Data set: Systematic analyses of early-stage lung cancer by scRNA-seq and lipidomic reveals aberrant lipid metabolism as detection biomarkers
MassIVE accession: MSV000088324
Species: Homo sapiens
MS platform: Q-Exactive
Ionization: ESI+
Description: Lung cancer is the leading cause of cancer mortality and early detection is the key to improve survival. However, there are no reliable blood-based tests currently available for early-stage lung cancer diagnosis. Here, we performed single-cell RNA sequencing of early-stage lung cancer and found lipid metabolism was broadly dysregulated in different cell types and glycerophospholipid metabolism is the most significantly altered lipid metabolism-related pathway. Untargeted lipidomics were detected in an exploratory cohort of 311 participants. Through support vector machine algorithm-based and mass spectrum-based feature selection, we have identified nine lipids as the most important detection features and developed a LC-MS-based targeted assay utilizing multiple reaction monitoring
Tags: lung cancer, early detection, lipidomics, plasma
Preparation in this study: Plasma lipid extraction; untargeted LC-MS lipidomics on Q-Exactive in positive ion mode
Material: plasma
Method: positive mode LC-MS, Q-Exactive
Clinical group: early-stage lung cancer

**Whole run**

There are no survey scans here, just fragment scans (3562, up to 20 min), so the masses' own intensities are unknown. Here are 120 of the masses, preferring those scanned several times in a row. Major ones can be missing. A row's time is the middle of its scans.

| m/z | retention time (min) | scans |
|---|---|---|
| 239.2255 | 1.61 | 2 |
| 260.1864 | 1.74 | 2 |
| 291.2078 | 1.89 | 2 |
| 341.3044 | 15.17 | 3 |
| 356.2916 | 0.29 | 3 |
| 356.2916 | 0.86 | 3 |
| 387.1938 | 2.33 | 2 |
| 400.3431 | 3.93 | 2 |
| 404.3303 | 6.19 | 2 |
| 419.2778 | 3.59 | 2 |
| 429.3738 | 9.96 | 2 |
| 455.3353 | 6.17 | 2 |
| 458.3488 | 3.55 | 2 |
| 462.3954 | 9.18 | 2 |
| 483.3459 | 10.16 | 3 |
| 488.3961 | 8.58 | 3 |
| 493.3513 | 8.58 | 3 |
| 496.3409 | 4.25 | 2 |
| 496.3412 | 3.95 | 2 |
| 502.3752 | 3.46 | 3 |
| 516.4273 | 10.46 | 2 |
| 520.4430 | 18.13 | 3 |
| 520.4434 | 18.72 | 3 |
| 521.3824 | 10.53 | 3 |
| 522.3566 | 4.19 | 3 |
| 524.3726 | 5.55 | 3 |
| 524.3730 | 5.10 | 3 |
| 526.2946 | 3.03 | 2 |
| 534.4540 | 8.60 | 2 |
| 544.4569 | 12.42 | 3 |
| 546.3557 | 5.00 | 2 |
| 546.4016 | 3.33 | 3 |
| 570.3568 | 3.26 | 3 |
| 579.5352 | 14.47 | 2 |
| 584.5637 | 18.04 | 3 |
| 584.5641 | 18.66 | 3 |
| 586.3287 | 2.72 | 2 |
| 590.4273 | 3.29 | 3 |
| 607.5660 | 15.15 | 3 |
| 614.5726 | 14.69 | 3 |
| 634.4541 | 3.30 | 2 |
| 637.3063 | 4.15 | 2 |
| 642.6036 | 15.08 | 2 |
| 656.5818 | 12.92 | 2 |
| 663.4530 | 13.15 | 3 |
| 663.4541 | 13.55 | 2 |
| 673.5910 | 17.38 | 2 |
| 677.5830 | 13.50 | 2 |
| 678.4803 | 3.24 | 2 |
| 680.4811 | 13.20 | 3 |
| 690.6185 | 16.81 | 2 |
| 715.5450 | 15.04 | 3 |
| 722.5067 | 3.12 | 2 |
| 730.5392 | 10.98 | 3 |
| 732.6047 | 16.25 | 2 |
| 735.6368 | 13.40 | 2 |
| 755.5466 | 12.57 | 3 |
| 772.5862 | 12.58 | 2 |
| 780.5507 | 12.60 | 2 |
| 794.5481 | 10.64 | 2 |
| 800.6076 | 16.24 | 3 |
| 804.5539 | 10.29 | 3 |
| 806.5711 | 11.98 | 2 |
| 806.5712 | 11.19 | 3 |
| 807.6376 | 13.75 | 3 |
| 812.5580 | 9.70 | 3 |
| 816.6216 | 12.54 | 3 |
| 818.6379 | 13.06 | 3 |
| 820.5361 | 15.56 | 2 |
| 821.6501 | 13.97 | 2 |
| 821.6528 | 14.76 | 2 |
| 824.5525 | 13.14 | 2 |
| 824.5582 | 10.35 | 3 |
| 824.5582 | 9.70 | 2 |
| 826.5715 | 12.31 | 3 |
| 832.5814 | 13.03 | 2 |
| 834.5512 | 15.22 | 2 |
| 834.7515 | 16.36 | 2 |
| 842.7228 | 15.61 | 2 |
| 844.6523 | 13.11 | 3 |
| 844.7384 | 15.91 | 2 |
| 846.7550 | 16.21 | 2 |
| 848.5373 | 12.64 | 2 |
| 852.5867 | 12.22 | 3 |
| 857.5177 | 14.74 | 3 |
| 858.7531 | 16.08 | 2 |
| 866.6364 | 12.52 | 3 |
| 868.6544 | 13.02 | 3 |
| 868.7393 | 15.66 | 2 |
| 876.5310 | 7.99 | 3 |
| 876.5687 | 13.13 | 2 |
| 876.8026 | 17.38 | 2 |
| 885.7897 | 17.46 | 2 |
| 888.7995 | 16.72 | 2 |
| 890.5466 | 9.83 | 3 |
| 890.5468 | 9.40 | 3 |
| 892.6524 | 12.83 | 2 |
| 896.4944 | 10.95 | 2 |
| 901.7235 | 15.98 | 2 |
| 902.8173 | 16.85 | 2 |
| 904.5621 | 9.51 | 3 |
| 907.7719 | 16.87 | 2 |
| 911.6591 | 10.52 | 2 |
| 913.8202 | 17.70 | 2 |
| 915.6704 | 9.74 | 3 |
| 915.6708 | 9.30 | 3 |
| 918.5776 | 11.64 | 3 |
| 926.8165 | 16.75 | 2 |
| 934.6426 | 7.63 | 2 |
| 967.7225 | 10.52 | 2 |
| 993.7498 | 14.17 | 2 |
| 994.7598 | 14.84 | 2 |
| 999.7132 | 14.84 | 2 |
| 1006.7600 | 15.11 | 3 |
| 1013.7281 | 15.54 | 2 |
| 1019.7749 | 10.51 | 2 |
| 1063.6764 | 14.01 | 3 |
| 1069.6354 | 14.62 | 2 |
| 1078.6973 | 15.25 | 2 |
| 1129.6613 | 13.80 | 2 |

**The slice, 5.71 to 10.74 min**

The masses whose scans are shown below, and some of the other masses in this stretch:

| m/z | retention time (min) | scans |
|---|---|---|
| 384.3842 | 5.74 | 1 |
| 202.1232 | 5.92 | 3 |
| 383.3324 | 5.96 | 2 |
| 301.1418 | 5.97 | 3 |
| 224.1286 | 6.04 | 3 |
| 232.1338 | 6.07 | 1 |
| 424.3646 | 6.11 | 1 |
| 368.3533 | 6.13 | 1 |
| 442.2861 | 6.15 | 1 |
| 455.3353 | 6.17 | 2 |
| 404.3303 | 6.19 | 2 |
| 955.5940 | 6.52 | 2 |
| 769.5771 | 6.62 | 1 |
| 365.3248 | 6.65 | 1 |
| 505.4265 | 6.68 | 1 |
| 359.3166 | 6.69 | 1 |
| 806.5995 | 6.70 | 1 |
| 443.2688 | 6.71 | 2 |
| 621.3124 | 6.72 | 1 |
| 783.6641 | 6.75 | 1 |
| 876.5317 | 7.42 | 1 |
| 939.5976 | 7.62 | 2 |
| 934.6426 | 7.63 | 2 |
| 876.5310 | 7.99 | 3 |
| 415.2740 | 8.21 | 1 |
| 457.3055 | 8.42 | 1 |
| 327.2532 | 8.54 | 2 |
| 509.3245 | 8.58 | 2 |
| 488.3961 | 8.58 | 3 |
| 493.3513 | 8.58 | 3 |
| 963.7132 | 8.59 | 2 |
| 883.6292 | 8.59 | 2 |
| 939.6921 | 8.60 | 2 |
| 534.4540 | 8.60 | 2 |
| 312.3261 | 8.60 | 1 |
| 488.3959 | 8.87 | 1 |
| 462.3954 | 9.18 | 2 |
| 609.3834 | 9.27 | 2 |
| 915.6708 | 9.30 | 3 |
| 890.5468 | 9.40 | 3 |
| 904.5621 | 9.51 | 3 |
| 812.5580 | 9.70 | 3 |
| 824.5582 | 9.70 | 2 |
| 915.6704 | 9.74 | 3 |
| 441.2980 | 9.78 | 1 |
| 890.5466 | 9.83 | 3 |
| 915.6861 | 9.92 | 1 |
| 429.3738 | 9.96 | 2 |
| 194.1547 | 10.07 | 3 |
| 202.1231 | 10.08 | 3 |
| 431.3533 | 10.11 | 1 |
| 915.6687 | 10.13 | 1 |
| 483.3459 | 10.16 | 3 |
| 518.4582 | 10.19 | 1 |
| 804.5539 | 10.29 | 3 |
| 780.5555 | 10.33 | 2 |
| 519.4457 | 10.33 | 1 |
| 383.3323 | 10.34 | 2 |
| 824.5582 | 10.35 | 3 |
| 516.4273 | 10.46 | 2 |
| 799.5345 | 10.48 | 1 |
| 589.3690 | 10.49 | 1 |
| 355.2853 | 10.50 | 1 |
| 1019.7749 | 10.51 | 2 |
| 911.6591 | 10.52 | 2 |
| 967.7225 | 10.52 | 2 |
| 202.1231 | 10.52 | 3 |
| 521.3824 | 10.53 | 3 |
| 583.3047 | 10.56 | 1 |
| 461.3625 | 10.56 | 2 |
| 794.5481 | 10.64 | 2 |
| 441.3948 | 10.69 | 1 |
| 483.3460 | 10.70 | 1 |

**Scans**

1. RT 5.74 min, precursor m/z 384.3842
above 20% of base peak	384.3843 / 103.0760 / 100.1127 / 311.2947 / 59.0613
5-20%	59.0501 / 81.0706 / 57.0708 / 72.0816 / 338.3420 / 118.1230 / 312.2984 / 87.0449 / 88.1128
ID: Tentatively Diethylaminoethyl stearate, CCCCCCCCCCCCCCCCCC(=O)OCCN(CC)CC or a related isomer (C24H49NO2, [M+H]+). Class: Fatty Acyls.
Assigned peaks:
m/z 57.0708 C4H9+
m/z 59.0501 C3H7O+
m/z 72.0816 C4H10N+
m/z 81.0706 C6H9+
m/z 87.0449 C4H7O2+
m/z 88.1128 C5H14N+
m/z 100.1127 C6H14N+
m/z 103.0760 C5H11O2+
m/z 118.1230 C6H16NO+
m/z 311.2947 C20H39O2+
m/z 338.3420 C22H44NO+
m/z 384.3843 precursor

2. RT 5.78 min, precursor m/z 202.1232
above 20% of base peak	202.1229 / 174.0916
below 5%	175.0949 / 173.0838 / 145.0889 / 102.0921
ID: [M+H]+ of C13H15NO; best candidate, uncertain: 6-ethoxy-2,4-dimethylquinoline, CCOc1ccc2nc(C)cc(C)c2c1. Class: Quinolines and derivatives.
Candidates for C13H15NO [M+H]+, with the chance of each:
6-ethoxy-2,4-dimethylquinoline, CCOc1ccc2nc(C)cc(C)c2c1, p=0.67
not listed, p=0.33
Assigned peaks:
m/z 174.0916 C11H12NO+
m/z 202.1229 precursor

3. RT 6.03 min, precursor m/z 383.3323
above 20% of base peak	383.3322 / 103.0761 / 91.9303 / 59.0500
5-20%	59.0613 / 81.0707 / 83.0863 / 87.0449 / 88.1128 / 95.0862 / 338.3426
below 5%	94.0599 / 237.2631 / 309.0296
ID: Tentative composition C27H43O+. The call may need more than this one scan.

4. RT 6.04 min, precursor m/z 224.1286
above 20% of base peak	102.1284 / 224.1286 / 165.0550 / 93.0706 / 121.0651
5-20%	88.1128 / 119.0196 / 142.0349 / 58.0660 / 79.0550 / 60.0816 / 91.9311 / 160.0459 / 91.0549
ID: Ion formula C12H18NO3+; adduct and structure open.
Assigned peaks:
m/z 58.0660 C3H8N+
m/z 60.0816 C3H10N+
m/z 79.0550 C6H7+
m/z 88.1128 C5H14N+
m/z 91.0549 C7H7+
m/z 93.0706 C7H9+
m/z 121.0651 C8H9O+
m/z 165.0550 C9H9O3+
m/z 224.1286 precursor

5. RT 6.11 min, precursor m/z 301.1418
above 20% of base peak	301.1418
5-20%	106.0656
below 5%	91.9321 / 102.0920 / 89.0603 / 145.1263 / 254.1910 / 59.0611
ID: Small ions: 106.0656 C7H8N+, 89.0603 C4H9O2+, 59.0611 C2H7N2+.

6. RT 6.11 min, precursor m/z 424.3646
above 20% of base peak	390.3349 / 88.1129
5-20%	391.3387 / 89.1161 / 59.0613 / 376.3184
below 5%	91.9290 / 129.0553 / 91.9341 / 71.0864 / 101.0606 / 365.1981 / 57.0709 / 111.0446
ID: Small ions: 88.1129 C5H14N+, 59.0613 C2H7N2+.

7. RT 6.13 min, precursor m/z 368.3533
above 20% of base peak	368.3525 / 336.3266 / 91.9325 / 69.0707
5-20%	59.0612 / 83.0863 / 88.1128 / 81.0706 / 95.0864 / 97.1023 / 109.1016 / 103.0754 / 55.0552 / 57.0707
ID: Ion C23H46NO2+, likely [M+H]+ of C23H45NO2; structure open. A better scan would help confirm this.
Assigned peaks:
m/z 55.0552 C4H7+
m/z 57.0707 C4H9+
m/z 69.0707 C5H9+
m/z 81.0706 C6H9+
m/z 83.0863 C6H11+
m/z 88.1128 C5H14N+
m/z 95.0864 C7H11+
m/z 97.1023 C7H13+
m/z 103.0754 C5H11O2+
m/z 109.1016 C8H13+
m/z 336.3266 C22H42NO+
m/z 368.3525 precursor

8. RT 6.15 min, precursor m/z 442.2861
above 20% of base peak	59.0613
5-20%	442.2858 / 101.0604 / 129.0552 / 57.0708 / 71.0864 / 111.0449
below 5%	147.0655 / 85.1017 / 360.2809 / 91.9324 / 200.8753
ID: Small ions: 71.0864 C5H11+, 59.0613 C2H7N2+, 57.0708 C4H9+.

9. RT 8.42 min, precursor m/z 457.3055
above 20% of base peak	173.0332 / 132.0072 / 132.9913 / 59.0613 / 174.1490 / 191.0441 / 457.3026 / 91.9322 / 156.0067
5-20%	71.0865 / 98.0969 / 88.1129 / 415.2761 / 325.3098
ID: Small ions: 98.0969 C6H12N+, 88.1129 C5H14N+, 71.0865 C5H11+, 59.0613 C2H7N2+.

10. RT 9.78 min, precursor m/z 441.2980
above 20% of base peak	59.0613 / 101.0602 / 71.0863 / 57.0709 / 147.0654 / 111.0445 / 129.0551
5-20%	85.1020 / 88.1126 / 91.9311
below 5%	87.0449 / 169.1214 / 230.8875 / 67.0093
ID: Ion formula C26H42NaO4+; adduct and structure open. Another ion of the same compound would help confirm this.
Assigned peaks:
m/z 57.0709 C4H9+
m/z 71.0863 C5H11+
m/z 85.1020 C6H13+
m/z 87.0449 C4H7O2+
m/z 101.0602 C5H9O2+
m/z 111.0445 C6H7O2+
m/z 129.0551 C6H9O3+
m/z 147.0654 C6H11O4+
m/z 169.1214 C8H18NaO2+

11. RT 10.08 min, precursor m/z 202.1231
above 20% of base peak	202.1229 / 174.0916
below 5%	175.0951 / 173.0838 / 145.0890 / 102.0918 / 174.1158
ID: [M+H]+ of C13H15NO; best candidate, uncertain: 6-ethoxy-2,4-dimethylquinoline, CCOc1ccc2nc(C)cc(C)c2c1. Class: Quinolines and derivatives.
Candidates for C13H15NO [M+H]+, with the chance of each:
6-ethoxy-2,4-dimethylquinoline, CCOc1ccc2nc(C)cc(C)c2c1, p=0.67
not listed, p=0.33
Assigned peaks:
m/z 174.0916 C11H12NO+
m/z 202.1229 precursor

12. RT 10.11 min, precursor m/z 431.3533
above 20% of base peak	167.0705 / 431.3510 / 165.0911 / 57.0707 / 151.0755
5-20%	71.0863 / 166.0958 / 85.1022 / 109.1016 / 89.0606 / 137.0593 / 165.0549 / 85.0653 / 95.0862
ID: Tentative composition C28H47O3+.
Candidates for C28H46O3 [M+H]+, with the chance of each:
CC(=CCC1=C(O)C(C)=C(C)C(=O)C1=O)CCCC(C)CCCC(C)CCCC(C)C, p=0.09
CC1=C(C)C2=C(CCC(C)(CCCC(C)CCCC(C)CCCC(C)C)O2)C(=O)C1=O, p=0.07
COC1=C(CC=C(C)CCCC(C)CCCC(C)CCCC(C)C)C(=O)C(C)=CC1=O, p=0.04
Cc1c(O)cc2c(c1C)OC(C)(CCCC(C)CCCC(C)CCCC(C)C)CC2=O, p=0.03
not listed, p=0.77
Assigned peaks:
m/z 57.0707 C4H9+
m/z 71.0863 C5H11+
m/z 85.0653 C5H9O+
m/z 85.1022 C6H13+
m/z 95.0862 C7H11+
m/z 109.1016 C8H13+
m/z 137.0593 C8H9O2+
m/z 151.0755 C9H11O2+
m/z 165.0549 C9H9O3+
m/z 165.0911 C10H13O2+
m/z 167.0705 C9H11O3+
m/z 431.3510 precursor

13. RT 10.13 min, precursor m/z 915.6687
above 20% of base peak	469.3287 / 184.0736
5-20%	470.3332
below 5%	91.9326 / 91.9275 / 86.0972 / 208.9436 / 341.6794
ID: Tentative composition C56H92NaO8+.
Assigned peaks:
m/z 469.3287 C28H46NaO4+

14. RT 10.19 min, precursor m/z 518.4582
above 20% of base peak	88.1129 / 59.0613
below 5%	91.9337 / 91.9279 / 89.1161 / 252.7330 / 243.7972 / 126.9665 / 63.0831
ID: Small ions: 88.1129 C5H14N+, 59.0613 C2H7N2+.

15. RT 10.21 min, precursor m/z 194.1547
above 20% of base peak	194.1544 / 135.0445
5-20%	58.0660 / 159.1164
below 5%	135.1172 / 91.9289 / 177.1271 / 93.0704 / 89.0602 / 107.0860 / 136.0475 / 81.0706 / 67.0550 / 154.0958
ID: Ion C12H20NO+, likely [M+H]+ of C12H19NO; structure open.

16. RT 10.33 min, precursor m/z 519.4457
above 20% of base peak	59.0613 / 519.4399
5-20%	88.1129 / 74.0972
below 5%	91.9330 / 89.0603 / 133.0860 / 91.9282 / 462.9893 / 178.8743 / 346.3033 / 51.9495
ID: Small ions: 88.1129 C5H14N+, 74.0972 C4H12N+, 59.0613 C2H7N2+.

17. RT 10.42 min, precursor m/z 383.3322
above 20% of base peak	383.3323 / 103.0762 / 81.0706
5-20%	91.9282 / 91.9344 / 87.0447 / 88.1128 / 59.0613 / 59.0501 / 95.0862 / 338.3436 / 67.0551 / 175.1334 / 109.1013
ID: Tentative composition C27H43O+. The call may need more than this one scan.

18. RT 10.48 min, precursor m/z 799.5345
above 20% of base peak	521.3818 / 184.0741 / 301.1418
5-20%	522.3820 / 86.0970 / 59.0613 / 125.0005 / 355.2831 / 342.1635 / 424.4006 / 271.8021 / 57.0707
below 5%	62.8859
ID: Small ions: 86.0970 C5H12N+, 59.0613 C2H7N2+, 57.0707 C4H9+.

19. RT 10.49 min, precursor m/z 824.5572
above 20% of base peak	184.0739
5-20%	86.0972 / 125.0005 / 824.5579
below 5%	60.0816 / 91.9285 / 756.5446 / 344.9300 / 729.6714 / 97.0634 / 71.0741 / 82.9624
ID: Likely the lipid PC 36:2 (C44H84NO8P, [M+K]+). Another ion of the same compound would help confirm this.
Assigned peaks:
m/z 86.0972 C5H12N+
m/z 824.5579 precursor

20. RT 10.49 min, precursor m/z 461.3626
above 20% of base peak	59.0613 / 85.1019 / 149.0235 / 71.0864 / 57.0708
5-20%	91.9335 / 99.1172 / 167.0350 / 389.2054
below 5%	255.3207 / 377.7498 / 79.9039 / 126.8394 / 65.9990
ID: Ion formula C29H49O4+; adduct and structure open.
Assigned peaks:
m/z 57.0708 C4H9+
m/z 71.0864 C5H11+
m/z 85.1019 C6H13+
m/z 99.1172 C7H15+
m/z 149.0235 C8H5O3+
m/z 167.0350 C8H7O4+

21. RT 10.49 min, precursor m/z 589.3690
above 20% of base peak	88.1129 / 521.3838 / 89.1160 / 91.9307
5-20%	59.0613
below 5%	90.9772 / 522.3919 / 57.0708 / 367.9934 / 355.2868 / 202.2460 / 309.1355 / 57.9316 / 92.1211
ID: Small ions: 88.1129 C5H14N+, 59.0613 C2H7N2+.

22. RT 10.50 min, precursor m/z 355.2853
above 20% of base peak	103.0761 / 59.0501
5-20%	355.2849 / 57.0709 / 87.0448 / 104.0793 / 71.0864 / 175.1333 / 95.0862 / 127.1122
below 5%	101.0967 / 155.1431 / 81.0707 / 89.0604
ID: Ion formula C21H39O4+; adduct and structure open. A better scan would help confirm this.
Assigned peaks:
m/z 57.0709 C4H9+
m/z 59.0501 C3H7O+
m/z 71.0864 C5H11+
m/z 87.0448 C4H7O2+
m/z 95.0862 C7H11+
m/z 103.0761 C5H11O2+
m/z 127.1122 C8H15O+
m/z 175.1333 C9H19O3+
m/z 355.2849 precursor

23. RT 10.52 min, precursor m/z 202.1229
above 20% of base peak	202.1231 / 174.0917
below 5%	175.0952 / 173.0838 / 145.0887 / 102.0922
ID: [M+H]+ of C13H15NO; best candidate, uncertain: 6-ethoxy-2,4-dimethylquinoline, CCOc1ccc2nc(C)cc(C)c2c1. Class: Quinolines and derivatives.
Candidates for C13H15NO [M+H]+, with the chance of each:
6-ethoxy-2,4-dimethylquinoline, CCOc1ccc2nc(C)cc(C)c2c1, p=0.67
not listed, p=0.33
Assigned peaks:
m/z 174.0917 C11H12NO+
m/z 202.1231 precursor

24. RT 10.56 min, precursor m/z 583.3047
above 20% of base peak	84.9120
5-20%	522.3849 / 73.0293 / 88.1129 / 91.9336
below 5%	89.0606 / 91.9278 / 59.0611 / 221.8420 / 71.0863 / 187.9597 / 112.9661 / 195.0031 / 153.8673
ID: Small ions: 88.1129 C5H14N+, 73.0293 C3H5O2+.

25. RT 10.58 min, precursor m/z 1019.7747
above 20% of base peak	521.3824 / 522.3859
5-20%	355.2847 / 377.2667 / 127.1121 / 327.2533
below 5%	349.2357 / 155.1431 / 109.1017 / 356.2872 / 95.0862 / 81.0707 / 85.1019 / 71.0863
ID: Ion formula C58H108NaO12+; adduct and structure open. Much of the strong signal is not assigned to this ion.

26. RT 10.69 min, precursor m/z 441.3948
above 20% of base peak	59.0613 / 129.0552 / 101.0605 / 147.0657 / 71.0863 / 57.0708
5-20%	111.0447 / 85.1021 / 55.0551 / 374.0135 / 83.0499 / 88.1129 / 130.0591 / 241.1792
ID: Ion C27H53O4+, likely [M+H]+ of C27H52O4; structure open.
Candidates for C27H52O4 [M+H]+, with the chance of each:
CCCCCCCCCCCCCOC(=O)CCCCC(=O)OCCCCCCCC (in silico), p=0.14
not listed, p=0.86
Assigned peaks:
m/z 55.0551 C4H7+
m/z 57.0708 C4H9+
m/z 71.0863 C5H11+
m/z 83.0499 C5H7O+
m/z 85.1021 C6H13+
m/z 101.0605 C5H9O2+
m/z 111.0447 C6H7O2+
m/z 129.0552 C6H9O3+
m/z 147.0657 C6H11O4+

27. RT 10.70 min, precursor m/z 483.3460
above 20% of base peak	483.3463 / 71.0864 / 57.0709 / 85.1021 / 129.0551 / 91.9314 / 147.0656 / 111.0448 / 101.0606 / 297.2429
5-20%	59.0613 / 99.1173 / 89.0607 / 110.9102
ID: Tentatively 2-O-(8-methylnonyl) 1-O-undecyl benzene-1,2-dicarboxylate, CCCCCCCCCCCOC(=O)c1ccccc1C(=O)OCCCCCCCC(C)C or a related isomer (C29H48O4, [M+Na]+). Another ion of the same compound would help confirm this.
Assigned peaks:
m/z 57.0709 C4H9+
m/z 71.0864 C5H11+
m/z 85.1021 C6H13+
m/z 99.1173 C7H15+
m/z 101.0606 C5H9O2+
m/z 111.0448 C6H7O2+
m/z 129.0551 C6H9O3+
m/z 147.0656 C6H11O4+
m/z 483.3463 precursor

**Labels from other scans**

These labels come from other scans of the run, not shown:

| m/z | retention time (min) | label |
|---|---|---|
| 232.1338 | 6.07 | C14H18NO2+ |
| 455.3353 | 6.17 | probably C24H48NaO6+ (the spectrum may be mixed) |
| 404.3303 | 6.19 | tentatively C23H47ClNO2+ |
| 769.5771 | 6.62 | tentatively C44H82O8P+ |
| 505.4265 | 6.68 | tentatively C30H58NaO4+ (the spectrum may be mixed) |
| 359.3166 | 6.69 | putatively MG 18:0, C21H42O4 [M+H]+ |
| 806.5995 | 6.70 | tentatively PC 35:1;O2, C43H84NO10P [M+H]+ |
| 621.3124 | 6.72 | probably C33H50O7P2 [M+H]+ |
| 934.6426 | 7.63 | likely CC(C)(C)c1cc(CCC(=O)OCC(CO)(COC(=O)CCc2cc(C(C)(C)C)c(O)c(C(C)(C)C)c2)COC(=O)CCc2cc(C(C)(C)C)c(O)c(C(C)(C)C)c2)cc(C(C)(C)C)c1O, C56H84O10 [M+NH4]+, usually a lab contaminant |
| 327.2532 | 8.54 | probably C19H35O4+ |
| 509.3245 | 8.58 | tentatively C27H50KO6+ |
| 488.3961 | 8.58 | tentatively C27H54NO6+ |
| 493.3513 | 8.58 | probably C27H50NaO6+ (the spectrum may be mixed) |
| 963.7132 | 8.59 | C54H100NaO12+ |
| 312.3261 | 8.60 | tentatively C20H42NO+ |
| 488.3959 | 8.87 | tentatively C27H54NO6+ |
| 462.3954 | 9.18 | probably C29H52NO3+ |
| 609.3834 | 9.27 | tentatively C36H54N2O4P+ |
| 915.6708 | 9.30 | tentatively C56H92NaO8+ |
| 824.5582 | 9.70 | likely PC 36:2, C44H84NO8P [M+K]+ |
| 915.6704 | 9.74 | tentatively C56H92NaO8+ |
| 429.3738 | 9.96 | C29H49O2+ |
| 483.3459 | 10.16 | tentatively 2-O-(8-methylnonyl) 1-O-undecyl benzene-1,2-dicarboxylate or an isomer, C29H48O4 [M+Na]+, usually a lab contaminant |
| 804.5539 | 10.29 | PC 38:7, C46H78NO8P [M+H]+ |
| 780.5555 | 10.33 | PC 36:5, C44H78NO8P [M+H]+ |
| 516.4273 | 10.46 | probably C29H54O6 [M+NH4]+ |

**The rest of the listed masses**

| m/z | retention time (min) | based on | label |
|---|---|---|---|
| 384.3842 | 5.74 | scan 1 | tentatively Diethylaminoethyl stearate or an isomer, C24H49NO2 [M+H]+, usually a lab contaminant |
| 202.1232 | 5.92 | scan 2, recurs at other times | tentatively 6-ethoxy-2,4-dimethylquinoline, C13H15NO [M+H]+ (perhaps background, or a peak's tail) |
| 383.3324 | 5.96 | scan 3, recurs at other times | tentatively C27H43O+ (perhaps background, or a peak's tail) |
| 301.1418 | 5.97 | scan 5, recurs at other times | unlabelled (perhaps background, or a peak's tail) |
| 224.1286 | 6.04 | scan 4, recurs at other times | C12H18NO3+ (perhaps background, or a peak's tail) |
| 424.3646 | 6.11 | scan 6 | unlabelled |
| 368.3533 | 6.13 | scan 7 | probably C23H45NO2 [M+H]+ |
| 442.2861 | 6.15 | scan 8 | unlabelled |
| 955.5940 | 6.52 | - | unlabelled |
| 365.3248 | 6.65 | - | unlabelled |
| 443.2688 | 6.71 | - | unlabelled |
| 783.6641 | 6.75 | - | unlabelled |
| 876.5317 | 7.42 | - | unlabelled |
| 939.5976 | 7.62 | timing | probably [M+Na]+ of the molecule that gives 934.6426 (C56H84O10), usually a lab contaminant |
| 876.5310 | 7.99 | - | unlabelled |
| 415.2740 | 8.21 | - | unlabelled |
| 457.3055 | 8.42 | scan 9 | unlabelled |
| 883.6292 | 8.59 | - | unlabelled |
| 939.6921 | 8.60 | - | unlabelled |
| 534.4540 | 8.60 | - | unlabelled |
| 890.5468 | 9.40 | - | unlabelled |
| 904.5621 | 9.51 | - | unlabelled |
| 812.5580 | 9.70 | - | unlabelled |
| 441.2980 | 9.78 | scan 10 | probably C26H42NaO4+ |
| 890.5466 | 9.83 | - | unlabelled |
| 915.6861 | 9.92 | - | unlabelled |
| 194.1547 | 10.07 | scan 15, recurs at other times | probably C12H19NO [M+H]+ (perhaps background, or a peak's tail) |
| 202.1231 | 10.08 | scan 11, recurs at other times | tentatively 6-ethoxy-2,4-dimethylquinoline, C13H15NO [M+H]+ (perhaps background, or a peak's tail) |
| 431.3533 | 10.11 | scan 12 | tentatively C28H47O3+ |
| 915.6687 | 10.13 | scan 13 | tentatively C56H92NaO8+ |
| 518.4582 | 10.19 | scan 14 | unlabelled |
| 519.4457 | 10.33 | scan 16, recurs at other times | unlabelled (perhaps background, or a peak's tail) |
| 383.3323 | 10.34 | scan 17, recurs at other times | tentatively C27H43O+ (perhaps background, or a peak's tail) |
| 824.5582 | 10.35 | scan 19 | likely PC 36:2, C44H84NO8P [M+K]+ |
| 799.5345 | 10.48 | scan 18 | unlabelled |
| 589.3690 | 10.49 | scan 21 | unlabelled |
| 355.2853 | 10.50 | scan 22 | probably C21H39O4+ |
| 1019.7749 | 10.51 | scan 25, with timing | probably [2M+Na]+ of the molecule that gives 516.4273 (C29H54O6) |
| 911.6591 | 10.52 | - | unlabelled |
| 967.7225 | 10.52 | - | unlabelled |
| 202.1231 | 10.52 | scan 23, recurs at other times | tentatively 6-ethoxy-2,4-dimethylquinoline, C13H15NO [M+H]+ (perhaps background, or a peak's tail) |
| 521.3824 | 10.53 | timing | probably [M+Na]+ of the molecule that gives 516.4273 (C29H54O6) |
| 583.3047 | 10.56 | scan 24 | unlabelled |
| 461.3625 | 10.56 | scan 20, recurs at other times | C29H49O4+ (perhaps background, or a peak's tail) |
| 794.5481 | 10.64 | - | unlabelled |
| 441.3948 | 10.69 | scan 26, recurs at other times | probably C27H52O4 [M+H]+ (perhaps background, or a peak's tail) |
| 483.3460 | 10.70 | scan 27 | tentatively 2-O-(8-methylnonyl) 1-O-undecyl benzene-1,2-dicarboxylate or an isomer, C29H48O4 [M+Na]+, usually a lab contaminant |

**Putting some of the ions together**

- At 7.63 min, 2 masses probably come from one molecule, likely CC(C)(C)c1cc(CCC(=O)OCC(CO)(COC(=O)CCc2cc(C(C)(C)C)c(O)c(C(C)(C)C)c2)COC(=O)CCc2cc(C(C)(C)C)c(O)c(C(C)(C)C)c2)cc(C(C)(C)C)c1O (C56H84O10), usually a lab contaminant: 934.6426 [M+NH4]+ and 939.5976 [M+Na]+.
- At 10.46 min, 3 masses probably come from one molecule, C29H54O6: 516.4273 [M+NH4]+, 521.3824 [M+Na]+ and 1019.7749 [2M+Na]+.